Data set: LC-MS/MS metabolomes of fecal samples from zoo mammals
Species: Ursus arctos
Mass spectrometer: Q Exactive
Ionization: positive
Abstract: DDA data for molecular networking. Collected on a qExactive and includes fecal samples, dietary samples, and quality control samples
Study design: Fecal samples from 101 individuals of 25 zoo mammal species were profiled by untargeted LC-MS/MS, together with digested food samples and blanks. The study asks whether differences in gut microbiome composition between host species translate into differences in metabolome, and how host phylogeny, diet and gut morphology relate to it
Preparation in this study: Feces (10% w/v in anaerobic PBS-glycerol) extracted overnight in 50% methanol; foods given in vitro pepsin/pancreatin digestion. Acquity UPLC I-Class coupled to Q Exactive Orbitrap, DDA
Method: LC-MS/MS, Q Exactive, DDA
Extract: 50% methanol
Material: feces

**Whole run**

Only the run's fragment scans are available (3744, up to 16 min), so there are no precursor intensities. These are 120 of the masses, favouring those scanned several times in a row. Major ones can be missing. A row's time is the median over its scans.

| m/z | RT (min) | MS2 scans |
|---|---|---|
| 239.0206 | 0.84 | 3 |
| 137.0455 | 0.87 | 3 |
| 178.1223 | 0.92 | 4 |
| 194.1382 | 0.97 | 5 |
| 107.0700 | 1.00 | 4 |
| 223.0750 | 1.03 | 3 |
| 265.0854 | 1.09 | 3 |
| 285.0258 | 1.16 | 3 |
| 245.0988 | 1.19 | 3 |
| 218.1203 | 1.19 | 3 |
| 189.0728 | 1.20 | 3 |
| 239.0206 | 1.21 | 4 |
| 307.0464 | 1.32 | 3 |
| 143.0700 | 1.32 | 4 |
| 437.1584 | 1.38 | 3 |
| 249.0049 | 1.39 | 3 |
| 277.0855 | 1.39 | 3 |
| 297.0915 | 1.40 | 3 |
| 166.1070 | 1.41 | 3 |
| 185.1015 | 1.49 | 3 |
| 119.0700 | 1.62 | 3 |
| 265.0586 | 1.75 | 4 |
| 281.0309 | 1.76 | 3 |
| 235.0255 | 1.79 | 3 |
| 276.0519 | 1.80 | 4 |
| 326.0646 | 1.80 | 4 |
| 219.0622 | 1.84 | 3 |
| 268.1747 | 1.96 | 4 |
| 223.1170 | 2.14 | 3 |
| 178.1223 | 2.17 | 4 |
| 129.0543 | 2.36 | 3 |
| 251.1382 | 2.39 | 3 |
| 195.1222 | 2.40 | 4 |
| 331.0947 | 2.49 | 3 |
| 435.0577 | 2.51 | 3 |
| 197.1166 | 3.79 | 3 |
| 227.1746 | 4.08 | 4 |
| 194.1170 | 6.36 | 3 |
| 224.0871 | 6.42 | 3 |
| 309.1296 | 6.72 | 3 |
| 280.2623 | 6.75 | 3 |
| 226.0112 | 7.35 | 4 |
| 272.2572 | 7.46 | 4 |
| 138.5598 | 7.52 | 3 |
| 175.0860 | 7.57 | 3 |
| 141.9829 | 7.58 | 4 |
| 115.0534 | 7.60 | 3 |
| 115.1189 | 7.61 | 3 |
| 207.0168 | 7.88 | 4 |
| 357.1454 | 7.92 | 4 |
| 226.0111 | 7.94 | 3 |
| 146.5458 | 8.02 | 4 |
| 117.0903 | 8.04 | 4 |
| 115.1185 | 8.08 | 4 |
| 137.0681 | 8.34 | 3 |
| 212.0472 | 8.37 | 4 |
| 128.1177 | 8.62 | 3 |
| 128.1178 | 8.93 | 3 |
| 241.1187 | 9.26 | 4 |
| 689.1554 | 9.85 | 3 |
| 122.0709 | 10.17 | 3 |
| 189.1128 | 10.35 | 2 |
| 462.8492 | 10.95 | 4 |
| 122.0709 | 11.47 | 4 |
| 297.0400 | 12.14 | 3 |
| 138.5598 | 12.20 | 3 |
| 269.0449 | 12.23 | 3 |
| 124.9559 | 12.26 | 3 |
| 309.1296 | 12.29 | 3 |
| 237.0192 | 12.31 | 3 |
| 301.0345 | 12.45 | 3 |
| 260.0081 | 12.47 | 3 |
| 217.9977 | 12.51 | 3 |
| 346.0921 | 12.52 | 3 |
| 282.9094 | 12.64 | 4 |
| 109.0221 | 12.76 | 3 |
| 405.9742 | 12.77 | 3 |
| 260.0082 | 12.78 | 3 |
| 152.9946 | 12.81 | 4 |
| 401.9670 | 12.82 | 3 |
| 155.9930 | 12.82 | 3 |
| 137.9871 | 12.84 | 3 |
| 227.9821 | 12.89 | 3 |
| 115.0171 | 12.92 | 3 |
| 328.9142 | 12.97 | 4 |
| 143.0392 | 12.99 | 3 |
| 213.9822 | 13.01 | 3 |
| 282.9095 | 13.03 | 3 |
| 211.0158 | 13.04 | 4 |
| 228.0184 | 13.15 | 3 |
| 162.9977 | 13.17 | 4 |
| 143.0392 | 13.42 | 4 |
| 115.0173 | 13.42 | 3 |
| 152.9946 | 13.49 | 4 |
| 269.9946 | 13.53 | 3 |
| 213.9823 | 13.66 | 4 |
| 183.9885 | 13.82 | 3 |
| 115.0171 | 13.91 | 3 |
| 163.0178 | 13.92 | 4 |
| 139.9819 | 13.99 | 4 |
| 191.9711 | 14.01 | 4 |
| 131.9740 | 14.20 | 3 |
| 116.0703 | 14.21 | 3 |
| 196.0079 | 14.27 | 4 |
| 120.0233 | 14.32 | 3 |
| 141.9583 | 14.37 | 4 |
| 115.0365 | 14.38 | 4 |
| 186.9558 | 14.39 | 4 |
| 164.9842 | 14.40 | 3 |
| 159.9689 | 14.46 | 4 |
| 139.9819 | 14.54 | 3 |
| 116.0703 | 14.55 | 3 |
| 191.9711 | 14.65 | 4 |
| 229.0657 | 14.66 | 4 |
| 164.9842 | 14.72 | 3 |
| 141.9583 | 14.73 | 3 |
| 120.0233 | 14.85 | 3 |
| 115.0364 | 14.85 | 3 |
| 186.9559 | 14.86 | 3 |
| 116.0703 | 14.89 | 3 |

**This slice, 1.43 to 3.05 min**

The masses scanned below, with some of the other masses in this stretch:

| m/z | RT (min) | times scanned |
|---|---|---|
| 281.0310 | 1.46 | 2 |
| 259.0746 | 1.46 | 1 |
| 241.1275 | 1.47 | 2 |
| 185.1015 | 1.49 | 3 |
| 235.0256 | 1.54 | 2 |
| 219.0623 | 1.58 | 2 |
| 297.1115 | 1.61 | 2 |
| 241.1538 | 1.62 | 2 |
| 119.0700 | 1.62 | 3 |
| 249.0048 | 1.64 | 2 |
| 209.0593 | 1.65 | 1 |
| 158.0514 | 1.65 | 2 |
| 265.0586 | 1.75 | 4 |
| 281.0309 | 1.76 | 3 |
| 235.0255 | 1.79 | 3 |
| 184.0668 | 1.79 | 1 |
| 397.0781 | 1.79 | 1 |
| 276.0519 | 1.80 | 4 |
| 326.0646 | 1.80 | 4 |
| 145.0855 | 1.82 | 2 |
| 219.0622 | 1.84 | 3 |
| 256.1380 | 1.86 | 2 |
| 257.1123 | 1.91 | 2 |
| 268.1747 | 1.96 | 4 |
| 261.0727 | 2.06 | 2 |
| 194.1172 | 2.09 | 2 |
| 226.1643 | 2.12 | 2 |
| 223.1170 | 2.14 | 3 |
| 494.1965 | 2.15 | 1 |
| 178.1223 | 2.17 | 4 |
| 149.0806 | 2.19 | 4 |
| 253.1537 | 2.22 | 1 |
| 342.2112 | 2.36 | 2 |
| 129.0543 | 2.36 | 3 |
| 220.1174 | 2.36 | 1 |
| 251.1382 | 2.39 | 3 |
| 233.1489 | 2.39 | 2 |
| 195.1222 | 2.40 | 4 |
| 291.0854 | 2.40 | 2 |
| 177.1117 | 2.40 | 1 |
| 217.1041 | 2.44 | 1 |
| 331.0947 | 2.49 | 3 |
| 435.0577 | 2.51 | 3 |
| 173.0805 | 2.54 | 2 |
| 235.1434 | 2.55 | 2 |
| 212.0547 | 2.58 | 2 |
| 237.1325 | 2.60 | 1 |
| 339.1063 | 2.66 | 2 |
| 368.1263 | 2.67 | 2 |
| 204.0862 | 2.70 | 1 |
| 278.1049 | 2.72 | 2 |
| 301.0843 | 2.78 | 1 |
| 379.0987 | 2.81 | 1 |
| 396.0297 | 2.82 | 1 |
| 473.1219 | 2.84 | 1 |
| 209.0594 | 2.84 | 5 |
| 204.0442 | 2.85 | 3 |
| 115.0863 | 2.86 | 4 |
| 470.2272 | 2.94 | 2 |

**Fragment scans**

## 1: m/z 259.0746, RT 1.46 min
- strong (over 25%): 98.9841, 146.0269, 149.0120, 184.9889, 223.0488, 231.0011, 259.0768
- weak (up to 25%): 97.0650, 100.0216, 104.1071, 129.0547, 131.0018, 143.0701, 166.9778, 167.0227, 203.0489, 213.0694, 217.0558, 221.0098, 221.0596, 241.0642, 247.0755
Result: Losses from the precursor: H2O to 241.0642, CH2O2 to 213.0694. Small ions: 143.0701 C7H11O3+, 129.0547 C6H9O3+, 97.0650 C6H9O+.

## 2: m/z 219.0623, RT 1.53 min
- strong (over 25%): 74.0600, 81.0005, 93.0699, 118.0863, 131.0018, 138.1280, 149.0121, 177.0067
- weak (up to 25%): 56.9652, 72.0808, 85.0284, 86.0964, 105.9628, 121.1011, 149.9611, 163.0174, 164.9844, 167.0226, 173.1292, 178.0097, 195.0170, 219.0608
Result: Ion formula probably C10H12NaO4+. Another ion of the same compound would help confirm this. Much of the strong signal is not assigned to this ion.

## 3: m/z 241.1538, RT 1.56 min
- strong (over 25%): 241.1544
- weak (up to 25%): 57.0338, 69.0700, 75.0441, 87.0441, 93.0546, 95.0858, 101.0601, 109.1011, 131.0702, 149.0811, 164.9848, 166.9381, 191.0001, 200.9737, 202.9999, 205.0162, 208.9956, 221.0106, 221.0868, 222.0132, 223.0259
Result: Ion formula probably C12H21N2O3+. The call may need more than this one scan. Confidence 0.74.
Peak formulas, by exact mass: 57.0338 = C3H5O+ | 69.0700 = C5H9+ | 75.0441 = C3H7O2+ | 87.0441 = C4H7O2+ | 93.0546 = C3H9O3+ | 95.0858 = C7H11+ | 101.0601 = C5H9O2+ | 109.1011 = C8H13+ | 131.0702 = C6H11O3+ | 241.1544 = C12H21N2O3+ (precursor)

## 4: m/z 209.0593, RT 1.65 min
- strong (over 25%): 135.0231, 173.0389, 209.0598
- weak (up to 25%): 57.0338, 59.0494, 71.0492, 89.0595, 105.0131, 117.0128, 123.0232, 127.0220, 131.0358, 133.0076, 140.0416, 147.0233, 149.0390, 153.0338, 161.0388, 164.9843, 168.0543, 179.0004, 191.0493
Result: The ion is best explained as C14H9O2+.

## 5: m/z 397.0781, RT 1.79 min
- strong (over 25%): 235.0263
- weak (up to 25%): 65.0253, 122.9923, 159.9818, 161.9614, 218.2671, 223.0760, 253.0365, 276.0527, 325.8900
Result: Formula candidates: C17H18ClN2O7+ 0.44. Losses from the precursor: C6H10O5 to 235.0263.

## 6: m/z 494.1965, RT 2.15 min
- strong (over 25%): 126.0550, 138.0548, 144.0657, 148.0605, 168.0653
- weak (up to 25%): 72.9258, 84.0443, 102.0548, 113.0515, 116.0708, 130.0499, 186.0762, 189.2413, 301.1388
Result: [M+H]+ of C19H31N3O12; a weak lead is CC(=O)NC1C(O)OC(CO)C(O)C1OC(C)C(=O)NC(C)C(=O)NC(CCC(=O)O)C(=O)O or something close to it. Confidence 0.58.
Peak formulas, by exact mass: 84.0443 = C4H6NO+ | 102.0548 = C4H8NO2+ | 116.0708 = C5H10NO2+ | 126.0550 = C6H8NO2+ | 130.0499 = C5H8NO3+ | 138.0548 = C7H8NO2+ | 144.0657 = C6H10NO3+ | 148.0605 = C5H10NO4+ | 168.0653 = C8H10NO3+ | 186.0762 = C8H12NO4+ | 301.1388 = C13H21N2O6+

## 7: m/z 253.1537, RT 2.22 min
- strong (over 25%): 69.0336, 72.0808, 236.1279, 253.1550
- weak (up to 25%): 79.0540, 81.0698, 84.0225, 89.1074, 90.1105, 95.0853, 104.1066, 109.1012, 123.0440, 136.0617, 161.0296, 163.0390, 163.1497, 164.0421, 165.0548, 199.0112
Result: [M+H]+ of C13H20N2O3, probably N-(4-aminobutyl)-3-(3,4-dihydroxyphenyl)propanimidic acid, NCCCCNC(=O)CCc1ccc(O)c(O)c1. Confidence 0.74.
Peak formulas, by exact mass: 69.0336 = C4H5O+ | 72.0808 = C4H10N+ (*CCCCN) | 81.0698 = C6H9+ | 89.1074 = C4H13N2+ (*NCCCCN) | 104.1066 = C5H14NO+ | 123.0440 = C7H7O2+ (*Cc1ccc(O)c(O)c1) | 165.0548 = C9H9O3+ (*C(=O)CCc1ccc(O)c(O)c1) | 236.1279 = C13H18NO3+ (NH3 lost) | 253.1550 = C13H21N2O3+ (precursor)
Ranked candidates for C13H20N2O3 [M+H]+: 0.74 N-(4-aminobutyl)-3-(3,4-dihydroxyphenyl)propanimidic acid, NCCCCNC(=O)CCc1ccc(O)c(O)c1 | 0.26 other

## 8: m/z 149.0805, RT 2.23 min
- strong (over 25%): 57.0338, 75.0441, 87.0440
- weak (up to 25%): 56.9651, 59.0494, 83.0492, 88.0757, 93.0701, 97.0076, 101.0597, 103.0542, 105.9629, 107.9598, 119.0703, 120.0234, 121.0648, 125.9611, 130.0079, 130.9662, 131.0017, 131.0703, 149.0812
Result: Ion formula C6H13O4+; adduct and structure open. Confidence 1.00.
Peak formulas, by exact mass: 57.0338 = C3H5O+ (C3H8O3 lost) | 59.0494 = C3H7O+ (C3H6O3 lost) | 75.0441 = C3H7O2+ (C3H6O2 lost) | 83.0492 = C5H7O+ | 87.0440 = C4H7O2+ (C2H6O2 lost) | 101.0597 = C5H9O2+ (CH4O2 lost) | 119.0703 = C5H11O3+ (CH2O lost) | 131.0703 = C6H11O3+ (H2O lost) | 149.0812 = C6H13O4+ (precursor)

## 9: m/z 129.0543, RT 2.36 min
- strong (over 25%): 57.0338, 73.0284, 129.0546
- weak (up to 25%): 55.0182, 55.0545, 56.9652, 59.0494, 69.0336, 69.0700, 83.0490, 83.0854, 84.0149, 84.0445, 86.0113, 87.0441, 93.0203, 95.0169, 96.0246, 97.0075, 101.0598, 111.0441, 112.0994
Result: Ion formula C6H9O3+; adduct and structure open. Confidence 0.99.
Peak formulas, by exact mass: 55.0182 = C3H3O+ (C3H6O2 lost) | 57.0338 = C3H5O+ (C3H4O2 lost) | 73.0284 = C3H5O2+ (C3H4O lost) | 129.0546 = C6H9O3+ (precursor)

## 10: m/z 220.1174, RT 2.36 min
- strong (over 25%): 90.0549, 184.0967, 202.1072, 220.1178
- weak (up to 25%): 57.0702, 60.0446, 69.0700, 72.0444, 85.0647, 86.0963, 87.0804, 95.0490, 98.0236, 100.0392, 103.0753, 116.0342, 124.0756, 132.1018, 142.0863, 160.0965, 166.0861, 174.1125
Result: Level 2: pantothenic acid | C9H17NO5 | [M+H]+ | CC(C)(CO)C(O)C(=O)NCCC(=O)O.
Peak formulas, by exact mass: 57.0702 = C4H9+ | 69.0700 = C5H9+ | 72.0444 = C3H6NO+ | 85.0647 = C5H9O+ | 86.0963 = C5H12N+ | 87.0804 = C5H11O+ | 90.0549 = C3H8NO2+ | 95.0490 = C6H7O+ | 98.0236 = C4H4NO2+ | 100.0392 = C4H6NO2+ | 103.0753 = C5H11O2+ (*C(O)C(C)(C)CO) | 116.0342 = C4H6NO3+ (*C(=O)NCCC(=O)O) | 124.0756 = C7H10NO+ | 142.0863 = C7H12NO2+ (C2H6O3 lost) | 160.0965 = C7H14NO3+ (*CNC(=O)C(O)C(C)(C)CO) | 166.0861 = C9H12NO2+ (3 H2O lost) | 174.1125 = C8H16NO3+ (CH2O2 lost) | 184.0967 = C9H14NO3+ (2 H2O lost) | 202.1072 = C9H16NO4+ (H2O lost) | 220.1178 = C9H18NO5+ (precursor)

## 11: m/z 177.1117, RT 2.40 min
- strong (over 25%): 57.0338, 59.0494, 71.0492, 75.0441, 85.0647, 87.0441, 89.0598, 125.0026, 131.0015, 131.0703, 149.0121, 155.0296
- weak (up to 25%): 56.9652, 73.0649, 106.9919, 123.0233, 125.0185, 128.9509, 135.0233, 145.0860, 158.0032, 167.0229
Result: Ion formula probably C8H17O4+. Confidence 0.84.
Peak formulas, by exact mass: 57.0338 = C3H5O+ | 59.0494 = C3H7O+ | 71.0492 = C4H7O+ | 73.0649 = C4H9O+ | 75.0441 = C3H7O2+ | 85.0647 = C5H9O+ (C3H8O3 lost) | 87.0441 = C4H7O2+ (C4H10O2 lost) | 89.0598 = C4H9O2+ (C4H8O2 lost) | 131.0703 = C6H11O3+ (C2H6O lost) | 145.0860 = C7H13O3+ (CH4O lost)

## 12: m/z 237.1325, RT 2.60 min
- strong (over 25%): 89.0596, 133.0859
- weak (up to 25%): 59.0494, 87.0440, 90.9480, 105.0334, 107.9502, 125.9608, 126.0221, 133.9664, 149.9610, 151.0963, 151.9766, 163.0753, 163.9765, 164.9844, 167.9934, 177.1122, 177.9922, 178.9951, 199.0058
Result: Likely formula C10H20O6 ([M+H]+, ion C10H21O6+). Confidence 0.80.
Peak formulas, by exact mass: 89.0596 = C4H9O2+ | 133.0859 = C6H13O3+
Ranked candidates for C10H20O6 [M+H]+: 0.13 OCCOC=COCCOCCOCCO | 0.87 other

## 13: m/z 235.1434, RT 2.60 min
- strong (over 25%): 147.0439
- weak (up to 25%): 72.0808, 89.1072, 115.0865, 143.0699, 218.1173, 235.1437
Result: [M+H]+ of C13H18N2O2, probably Coumaroyl putrescin, NCCCCNC(=O)C=Cc1ccc(O)cc1. Confidence 0.90.
Peak formulas, by exact mass: 72.0808 = C4H10N+ (*CCCCN) | 89.1072 = C4H13N2+ (*NCCCCN) | 147.0439 = C9H7O2+ coumaroyl acylium | 218.1173 = C13H16NO2+ (NH3 lost) | 235.1437 = C13H19N2O2+ (precursor)
Ranked candidates for C13H18N2O2 [M+H]+: 0.90 Coumaroyl putrescin, NCCCCNC(=O)C=Cc1ccc(O)cc1 | 0.10 other

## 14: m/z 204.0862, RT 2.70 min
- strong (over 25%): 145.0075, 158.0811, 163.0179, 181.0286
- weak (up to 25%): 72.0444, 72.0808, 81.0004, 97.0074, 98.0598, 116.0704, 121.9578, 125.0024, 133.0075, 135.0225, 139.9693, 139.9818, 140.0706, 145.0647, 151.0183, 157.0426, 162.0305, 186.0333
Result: Losses from the precursor: CH2O2 to 158.0811, CH2O2 + H2O to 140.0706. Small ions: 158.0811 C7H12NO3+, 140.0706 C7H10NO2+, 72.0444 C3H6NO+.

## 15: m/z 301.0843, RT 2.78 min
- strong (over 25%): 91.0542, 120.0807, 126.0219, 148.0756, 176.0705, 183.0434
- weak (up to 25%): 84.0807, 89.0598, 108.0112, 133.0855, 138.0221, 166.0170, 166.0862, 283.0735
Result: Likely formula C12H16N2O5S ([M+H]+, ion C12H17N2O5S+). Confidence 1.00.
Peak formulas, by exact mass: 91.0542 = C7H7+ | 120.0807 = C8H10N+ | 126.0219 = C2H8NO3S+ | 148.0756 = C9H10NO+ | 176.0705 = C10H10NO2+ | 183.0434 = C4H11N2O4S+
Ranked candidates for C12H16N2O5S [M+H]+: 0.21 O=C(CNC(=O)Cc1ccccc1)NCCS(=O)(=O)O (in silico) | 0.79 other

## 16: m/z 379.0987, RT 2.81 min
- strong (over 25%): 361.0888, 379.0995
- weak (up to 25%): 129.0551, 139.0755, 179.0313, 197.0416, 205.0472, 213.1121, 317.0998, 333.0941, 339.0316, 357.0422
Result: Likely formula C16H20O9 ([M+Na]+, ion C16H20NaO9+). Confidence 0.99. Likely class: Organooxygen compounds.
Peak formulas, by exact mass: 139.0755 = C8H11O2+ | 179.0313 = C7H8NaO4+ | 197.0416 = C7H10NaO5+ | 205.0472 = C9H10NaO4+ | 333.0941 = C15H18NaO7+ (CH2O2 lost) | 361.0888 = C16H18NaO8+ (H2O lost) | 379.0995 = C16H20NaO9+ (precursor)

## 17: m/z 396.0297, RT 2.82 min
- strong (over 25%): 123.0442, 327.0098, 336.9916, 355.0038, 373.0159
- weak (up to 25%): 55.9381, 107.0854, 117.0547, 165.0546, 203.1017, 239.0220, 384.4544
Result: Small ions: 123.0442 C7H7O2+, 117.0547 C5H9O3+, 107.0854 C8H11+.

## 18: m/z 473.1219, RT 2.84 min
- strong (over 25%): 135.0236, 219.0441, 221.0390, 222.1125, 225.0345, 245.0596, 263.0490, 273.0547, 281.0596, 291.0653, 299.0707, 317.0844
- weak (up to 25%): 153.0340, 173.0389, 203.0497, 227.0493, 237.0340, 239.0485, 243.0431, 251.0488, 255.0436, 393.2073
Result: Unassigned.

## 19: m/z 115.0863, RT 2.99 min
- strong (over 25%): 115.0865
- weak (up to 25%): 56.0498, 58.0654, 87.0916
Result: [M+H]+ of C5H10N2O; best candidate, uncertain: 1,3-Dimethyl-2-imidazolidinone, CN1CCN(C)C1=O. Confidence 0.68.
Peak formulas, by exact mass: 56.0498 = C3H6N+ (C2H5NO lost) | 58.0654 = C3H8N+ (C2H3NO lost) | 87.0916 = C4H11N2+ (CO lost) | 115.0865 = C5H11N2O+ (precursor)
Ranked candidates for C5H10N2O [M+H]+: 0.68 1,3-Dimethyl-2-imidazolidinone, CN1CCN(C)C1=O | 0.07 1-methylpiperazin-2-one, CN1CCNCC1=O | 0.25 other

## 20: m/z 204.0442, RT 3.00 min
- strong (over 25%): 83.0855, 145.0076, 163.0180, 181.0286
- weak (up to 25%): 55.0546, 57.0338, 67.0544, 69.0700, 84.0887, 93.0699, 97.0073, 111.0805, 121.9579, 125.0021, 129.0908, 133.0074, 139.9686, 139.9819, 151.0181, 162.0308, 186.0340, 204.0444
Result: Small ions: 111.0805 C7H11O+, 93.0699 C7H9+, 69.0700 C5H9+, 55.0546 C4H7+.

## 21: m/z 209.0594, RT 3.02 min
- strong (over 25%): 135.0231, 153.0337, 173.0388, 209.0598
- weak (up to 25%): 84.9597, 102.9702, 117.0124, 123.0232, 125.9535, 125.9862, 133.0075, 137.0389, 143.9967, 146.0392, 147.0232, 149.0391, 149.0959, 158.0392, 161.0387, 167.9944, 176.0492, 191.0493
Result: Probably not a sample metabolite as such: calcium adduct ion, CaC8H13N2O2+. This scan alone may not settle the call. Confidence 0.81.

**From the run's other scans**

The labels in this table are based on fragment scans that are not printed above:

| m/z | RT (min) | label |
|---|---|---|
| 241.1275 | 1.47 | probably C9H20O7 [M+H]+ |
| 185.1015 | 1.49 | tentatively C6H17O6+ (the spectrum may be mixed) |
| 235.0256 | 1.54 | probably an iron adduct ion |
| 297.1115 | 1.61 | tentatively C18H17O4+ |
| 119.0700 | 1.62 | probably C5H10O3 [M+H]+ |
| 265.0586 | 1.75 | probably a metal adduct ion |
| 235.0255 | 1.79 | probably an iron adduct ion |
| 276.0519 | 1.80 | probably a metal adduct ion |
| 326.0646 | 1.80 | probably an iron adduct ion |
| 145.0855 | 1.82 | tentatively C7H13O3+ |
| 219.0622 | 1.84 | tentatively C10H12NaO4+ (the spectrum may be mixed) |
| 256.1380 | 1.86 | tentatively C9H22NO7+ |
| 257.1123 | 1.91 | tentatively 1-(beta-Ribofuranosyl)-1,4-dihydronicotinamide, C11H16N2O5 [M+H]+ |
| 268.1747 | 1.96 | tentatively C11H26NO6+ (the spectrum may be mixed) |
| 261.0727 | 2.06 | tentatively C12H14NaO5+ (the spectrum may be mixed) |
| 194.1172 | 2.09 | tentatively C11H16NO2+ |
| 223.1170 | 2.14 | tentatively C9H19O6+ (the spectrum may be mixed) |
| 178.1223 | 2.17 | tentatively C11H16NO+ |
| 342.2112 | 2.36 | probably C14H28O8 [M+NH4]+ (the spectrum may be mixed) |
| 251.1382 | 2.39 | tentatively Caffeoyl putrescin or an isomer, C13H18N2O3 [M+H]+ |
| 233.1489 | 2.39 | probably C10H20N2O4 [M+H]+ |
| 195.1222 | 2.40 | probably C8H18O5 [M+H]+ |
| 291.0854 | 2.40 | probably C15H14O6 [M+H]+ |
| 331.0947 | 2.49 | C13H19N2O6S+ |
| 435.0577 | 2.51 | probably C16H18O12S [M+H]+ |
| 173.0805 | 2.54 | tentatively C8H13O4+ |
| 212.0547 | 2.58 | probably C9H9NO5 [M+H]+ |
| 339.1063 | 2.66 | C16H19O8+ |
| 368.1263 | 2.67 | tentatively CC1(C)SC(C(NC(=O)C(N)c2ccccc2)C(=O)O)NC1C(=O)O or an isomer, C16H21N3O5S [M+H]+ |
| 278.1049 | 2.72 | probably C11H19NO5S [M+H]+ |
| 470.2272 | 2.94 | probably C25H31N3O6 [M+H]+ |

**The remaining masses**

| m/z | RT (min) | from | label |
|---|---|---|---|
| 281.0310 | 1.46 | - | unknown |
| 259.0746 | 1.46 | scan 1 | unknown |
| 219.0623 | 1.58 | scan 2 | tentatively C10H12NaO4+ (the spectrum may be mixed) |
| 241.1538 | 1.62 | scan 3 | tentatively C12H21N2O3+ |
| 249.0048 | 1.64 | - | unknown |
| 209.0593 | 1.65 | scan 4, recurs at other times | C14H9O2+ (perhaps background, or a peak's tail) |
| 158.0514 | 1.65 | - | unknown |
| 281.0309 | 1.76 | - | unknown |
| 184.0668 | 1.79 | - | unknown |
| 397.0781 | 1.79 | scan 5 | unknown |
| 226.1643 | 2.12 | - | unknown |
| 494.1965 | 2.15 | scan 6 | tentatively CC(=O)NC1C(O)OC(CO)C(O)C1OC(C)C(=O)NC(C)C(=O)NC(CCC(=O)O)C(=O)O or an isomer, C19H31N3O12 [M+H]+ |
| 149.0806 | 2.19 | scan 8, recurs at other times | C6H13O4+ (perhaps background, or a peak's tail) |
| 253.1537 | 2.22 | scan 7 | likely N-(4-aminobutyl)-3-(3,4-dihydroxyphenyl)propanimidic acid, C13H20N2O3 [M+H]+ |
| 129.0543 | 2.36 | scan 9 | C6H9O3+ |
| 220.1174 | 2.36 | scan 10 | putatively pantothenic acid, C9H17NO5 [M+H]+ |
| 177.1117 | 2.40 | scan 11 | tentatively C8H17O4+ |
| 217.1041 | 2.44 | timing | probably [M+Na]+ of the molecule that gives 195.1222 (C8H18O5) |
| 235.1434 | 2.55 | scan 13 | likely Coumaroyl putrescin, C13H18N2O2 [M+H]+ |
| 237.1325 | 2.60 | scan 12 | probably C10H20O6 [M+H]+ |
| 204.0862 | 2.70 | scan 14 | unknown |
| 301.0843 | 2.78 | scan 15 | probably C12H16N2O5S [M+H]+ |
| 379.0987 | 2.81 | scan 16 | probably C16H20O9 [M+Na]+ |
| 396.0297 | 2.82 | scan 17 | unknown |
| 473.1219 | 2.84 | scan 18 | unknown |
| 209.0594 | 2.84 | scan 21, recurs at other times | probably a calcium adduct ion (perhaps background, or a peak's tail) |
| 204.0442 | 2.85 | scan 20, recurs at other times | unknown (perhaps background, or a peak's tail) |
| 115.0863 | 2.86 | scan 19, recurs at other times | tentatively 1,3-Dimethyl-2-imidazolidinone, C5H10N2O [M+H]+ (perhaps background, or a peak's tail) |

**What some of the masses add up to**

- At 2.40 min, 2 masses probably come from one molecule, C8H18O5: 195.1222 [M+H]+ and 217.1041 [M+Na]+.